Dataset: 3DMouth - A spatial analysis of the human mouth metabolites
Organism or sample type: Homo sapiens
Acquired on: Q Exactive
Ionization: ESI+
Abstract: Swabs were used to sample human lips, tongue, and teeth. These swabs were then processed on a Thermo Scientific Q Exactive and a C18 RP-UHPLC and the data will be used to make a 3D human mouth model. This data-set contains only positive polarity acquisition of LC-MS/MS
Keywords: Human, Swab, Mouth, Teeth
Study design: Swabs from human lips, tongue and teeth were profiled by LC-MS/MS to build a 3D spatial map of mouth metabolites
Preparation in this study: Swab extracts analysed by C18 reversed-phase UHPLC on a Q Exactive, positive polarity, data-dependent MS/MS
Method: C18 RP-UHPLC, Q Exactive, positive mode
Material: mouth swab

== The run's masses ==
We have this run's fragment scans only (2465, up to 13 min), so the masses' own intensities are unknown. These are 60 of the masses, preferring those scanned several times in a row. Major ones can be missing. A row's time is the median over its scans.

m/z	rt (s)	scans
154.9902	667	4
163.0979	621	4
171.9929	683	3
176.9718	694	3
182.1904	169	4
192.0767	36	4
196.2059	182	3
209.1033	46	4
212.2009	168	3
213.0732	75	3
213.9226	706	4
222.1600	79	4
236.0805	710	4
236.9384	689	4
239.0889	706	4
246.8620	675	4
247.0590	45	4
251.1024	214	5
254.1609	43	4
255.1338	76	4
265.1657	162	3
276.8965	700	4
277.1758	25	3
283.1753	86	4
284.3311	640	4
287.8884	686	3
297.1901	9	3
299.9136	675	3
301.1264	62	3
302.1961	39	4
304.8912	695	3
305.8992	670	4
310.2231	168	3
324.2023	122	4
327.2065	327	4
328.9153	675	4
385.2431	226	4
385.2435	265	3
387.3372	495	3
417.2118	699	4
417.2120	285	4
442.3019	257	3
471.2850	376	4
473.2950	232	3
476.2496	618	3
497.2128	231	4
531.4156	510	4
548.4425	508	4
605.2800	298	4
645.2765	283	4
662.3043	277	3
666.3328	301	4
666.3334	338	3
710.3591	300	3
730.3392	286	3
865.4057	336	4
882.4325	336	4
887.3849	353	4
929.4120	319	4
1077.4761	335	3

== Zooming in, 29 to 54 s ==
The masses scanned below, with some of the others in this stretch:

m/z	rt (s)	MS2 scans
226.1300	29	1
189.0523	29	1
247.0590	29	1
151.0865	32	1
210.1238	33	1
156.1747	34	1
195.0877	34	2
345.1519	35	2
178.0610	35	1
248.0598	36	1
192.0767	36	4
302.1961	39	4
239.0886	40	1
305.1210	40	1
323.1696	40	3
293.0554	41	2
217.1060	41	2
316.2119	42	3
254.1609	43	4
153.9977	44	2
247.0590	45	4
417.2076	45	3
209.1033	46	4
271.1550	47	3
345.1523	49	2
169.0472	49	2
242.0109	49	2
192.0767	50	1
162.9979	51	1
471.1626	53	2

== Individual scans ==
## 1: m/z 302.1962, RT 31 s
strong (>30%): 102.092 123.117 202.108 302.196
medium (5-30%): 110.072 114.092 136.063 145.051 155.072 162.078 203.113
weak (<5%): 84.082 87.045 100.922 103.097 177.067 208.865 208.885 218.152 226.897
C15H28NO5+; most likely C15H27NO5 as [M+H]+. No structure assigned.
Peaks: m/z 84.082 C5H10N+; m/z 87.045 C4H7O2+; m/z 102.092 C5H12NO+; m/z 114.092 C6H12NO+; m/z 123.117 C9H15+; m/z 145.051 C6H9O4+; m/z 162.078 C6H12NO4+; m/z 202.108 C9H16NO4+; m/z 302.196 C15H28NO5+ (precursor)

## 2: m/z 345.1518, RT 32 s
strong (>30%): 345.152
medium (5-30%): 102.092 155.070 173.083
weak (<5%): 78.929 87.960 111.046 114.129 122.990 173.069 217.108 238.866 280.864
Ion formula C14H26NaO8+; adduct and structure open. Another ion of the same compound would help confirm this.
Peaks: m/z 111.046 C6H7O2+; m/z 345.152 C14H26NaO8+ (precursor)

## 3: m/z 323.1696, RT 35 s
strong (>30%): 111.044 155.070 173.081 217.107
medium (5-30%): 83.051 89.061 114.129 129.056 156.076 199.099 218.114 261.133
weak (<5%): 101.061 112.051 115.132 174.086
Ion formula C14H27O8+; adduct and structure open. Class: Fatty Acyls.
Peaks: m/z 83.051 C5H7O+; m/z 89.061 C4H9O2+; m/z 101.061 C5H9O2+; m/z 111.044 C6H7O2+; m/z 129.056 C6H9O3+; m/z 217.107 C10H17O5+; m/z 261.133 C12H21O6+ (C2H6O2 lost)

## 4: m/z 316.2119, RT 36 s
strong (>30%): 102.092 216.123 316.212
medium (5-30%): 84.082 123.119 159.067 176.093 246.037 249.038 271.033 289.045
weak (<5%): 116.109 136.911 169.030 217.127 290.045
C16H30NO5+; most likely C16H29NO5 as [M+H]+. No structure assigned.
Peaks: m/z 84.082 C5H10N+; m/z 102.092 C5H12NO+; m/z 116.109 C6H14NO+; m/z 123.119 C9H15+; m/z 159.067 C7H11O4+; m/z 176.093 C7H14NO4+; m/z 216.123 C10H18NO4+; m/z 316.212 C16H30NO5+ (precursor)
Structure candidates for C16H29NO5 [M+H]+, most likely first: COC(=O)CCC(=O)OCCN1C(C)(C)CC(O)CC1(C)C: 0.37; C=C(CC(=O)OC)OOCCN1C(C)(C)CC(O)CC1(C)C: 0.04; CC1(C)CC(O)CC(C)(C)N1CCOC(=O)CCCC(=O)O (in silico): 0.03; none of these: 0.56

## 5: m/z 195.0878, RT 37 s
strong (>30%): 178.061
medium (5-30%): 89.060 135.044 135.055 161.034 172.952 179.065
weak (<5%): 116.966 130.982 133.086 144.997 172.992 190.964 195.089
Ion formula C8H11N4O2+; adduct and structure open.
Peaks: m/z 135.055 C7H7N2O+ (CH4N2O lost); m/z 178.061 C8H8N3O2+ (NH3 lost); m/z 195.089 C8H11N4O2+ (precursor)
Structure candidates for C8H10N4O2 [M+H]+, most likely first: [3-(carbamoylamino)phenyl]urea, NC(=O)Nc1cccc(NC(N)=O)c1: 0.38; 3-(2-carbamoylhydrazinyl)benzamide, NC(=O)NNc1cccc(C(N)=O)c1: 0.04; none of these: 0.58

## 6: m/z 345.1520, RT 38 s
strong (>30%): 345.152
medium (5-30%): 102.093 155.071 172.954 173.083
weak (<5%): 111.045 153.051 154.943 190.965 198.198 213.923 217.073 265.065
Ion formula C14H26NaO8+; adduct and structure open. Class: Fatty Acyls. Another ion of the same compound would help confirm this.
Peaks: m/z 111.045 C6H7O2+; m/z 217.073 C9H13O6+; m/z 345.152 C14H26NaO8+ (precursor)

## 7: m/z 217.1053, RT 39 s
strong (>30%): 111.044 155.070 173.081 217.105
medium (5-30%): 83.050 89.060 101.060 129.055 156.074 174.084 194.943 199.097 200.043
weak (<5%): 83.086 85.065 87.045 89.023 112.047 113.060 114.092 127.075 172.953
Ion formula C10H17O5+; adduct and structure open.
Peaks: m/z 83.050 C5H7O+; m/z 89.060 C4H9O2+; m/z 101.060 C5H9O2+; m/z 111.044 C6H7O2+; m/z 127.075 C7H11O2+ (C3H6O3 lost); m/z 129.055 C6H9O3+ (C4H8O2 lost); m/z 199.097 C10H15O4+ (H2O lost)

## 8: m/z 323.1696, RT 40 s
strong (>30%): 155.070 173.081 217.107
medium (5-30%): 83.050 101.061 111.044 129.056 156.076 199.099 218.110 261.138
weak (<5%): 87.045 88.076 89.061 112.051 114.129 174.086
Ion formula C14H27O8+; adduct and structure open. Class: Fatty Acyls.
Peaks: m/z 83.050 C5H7O+; m/z 101.061 C5H9O2+; m/z 111.044 C6H7O2+; m/z 129.056 C6H9O3+; m/z 217.107 C10H17O5+

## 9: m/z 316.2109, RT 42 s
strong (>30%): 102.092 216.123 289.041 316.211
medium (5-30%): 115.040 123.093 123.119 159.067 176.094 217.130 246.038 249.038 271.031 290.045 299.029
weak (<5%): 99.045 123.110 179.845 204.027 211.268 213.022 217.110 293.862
C16H30NO5+; most likely C16H29NO5 as [M+H]+. No structure assigned.
Peaks: m/z 99.045 C5H7O2+; m/z 102.092 C5H12NO+; m/z 115.040 C5H7O3+; m/z 123.119 C9H15+; m/z 159.067 C7H11O4+; m/z 176.094 C7H14NO4+; m/z 216.123 C10H18NO4+; m/z 217.110 C10H17O5+ (C6H13N lost); m/z 316.211 C16H30NO5+ (precursor)
Structure candidates for C16H29NO5 [M+H]+, most likely first: COC(=O)CCC(=O)OCCN1C(C)(C)CC(O)CC1(C)C: 0.37; C=C(CC(=O)OC)OOCCN1C(C)(C)CC(O)CC1(C)C: 0.04; CC1(C)CC(O)CC(C)(C)N1CCOC(=O)CCCC(=O)O (in silico): 0.03; none of these: 0.56

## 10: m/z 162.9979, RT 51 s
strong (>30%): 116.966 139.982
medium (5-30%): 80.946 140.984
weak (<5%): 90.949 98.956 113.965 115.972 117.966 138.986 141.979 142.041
Reads as inorganic or metal-containing ion.

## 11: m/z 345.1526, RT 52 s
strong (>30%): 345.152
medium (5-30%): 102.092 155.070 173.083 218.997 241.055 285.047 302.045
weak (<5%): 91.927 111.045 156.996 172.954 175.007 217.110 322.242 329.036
Ion formula probably C14H26NaO8+. Another ion of the same compound would help confirm this.

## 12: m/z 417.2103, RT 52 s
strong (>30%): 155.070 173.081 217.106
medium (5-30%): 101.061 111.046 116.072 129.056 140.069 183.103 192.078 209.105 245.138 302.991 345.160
C20H33O9+; most likely C20H32O9 as [M+H]+. No structure assigned.
Peaks: m/z 101.061 C5H9O2+; m/z 111.046 C6H7O2+; m/z 129.056 C6H9O3+; m/z 183.103 C10H15O3+; m/z 209.105 C8H17O6+; m/z 217.106 C10H17O5+; m/z 245.138 C12H21O5+; m/z 345.160 C16H25O8+ (C4H8O lost)
Structure candidates for C20H32O9 [M+H]+, most likely first: O=C1CCCCC(=O)OCCOCCOC(=O)CCCCC(=O)OCCCCO1 (in silico): 0.12; CC1CCOC(=O)CCCCC(=O)OCCOCCOC(=O)CCCCC(=O)O1 (in silico): 0.03; none of these: 0.85

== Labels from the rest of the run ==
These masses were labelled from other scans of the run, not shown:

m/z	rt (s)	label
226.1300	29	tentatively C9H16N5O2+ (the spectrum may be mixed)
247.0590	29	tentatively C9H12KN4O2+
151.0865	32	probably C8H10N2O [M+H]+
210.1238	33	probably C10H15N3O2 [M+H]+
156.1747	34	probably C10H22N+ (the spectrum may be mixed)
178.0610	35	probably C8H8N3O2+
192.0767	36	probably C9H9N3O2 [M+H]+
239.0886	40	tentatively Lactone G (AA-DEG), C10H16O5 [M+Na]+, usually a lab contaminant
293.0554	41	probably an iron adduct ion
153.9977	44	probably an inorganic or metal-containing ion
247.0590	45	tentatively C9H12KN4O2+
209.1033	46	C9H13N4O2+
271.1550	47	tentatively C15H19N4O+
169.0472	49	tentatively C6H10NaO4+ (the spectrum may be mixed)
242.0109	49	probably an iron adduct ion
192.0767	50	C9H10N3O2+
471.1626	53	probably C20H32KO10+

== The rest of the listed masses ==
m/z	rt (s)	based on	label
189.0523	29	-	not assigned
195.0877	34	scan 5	C8H11N4O2+
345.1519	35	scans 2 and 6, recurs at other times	probably C14H26NaO8+ (perhaps background, or a peak's tail)
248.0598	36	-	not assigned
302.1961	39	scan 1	probably C15H27NO5 [M+H]+
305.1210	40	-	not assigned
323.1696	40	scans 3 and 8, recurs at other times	C14H27O8+ (perhaps background, or a peak's tail)
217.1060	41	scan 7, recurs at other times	C10H17O5+ (perhaps background, or a peak's tail)
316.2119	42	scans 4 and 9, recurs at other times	probably C16H29NO5 [M+H]+ (perhaps background, or a peak's tail)
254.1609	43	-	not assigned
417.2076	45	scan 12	probably C20H32O9 [M+H]+
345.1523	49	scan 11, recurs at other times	tentatively C14H26NaO8+ (perhaps background, or a peak's tail)
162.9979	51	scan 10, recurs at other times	probably an inorganic or metal-containing ion (perhaps background, or a peak's tail)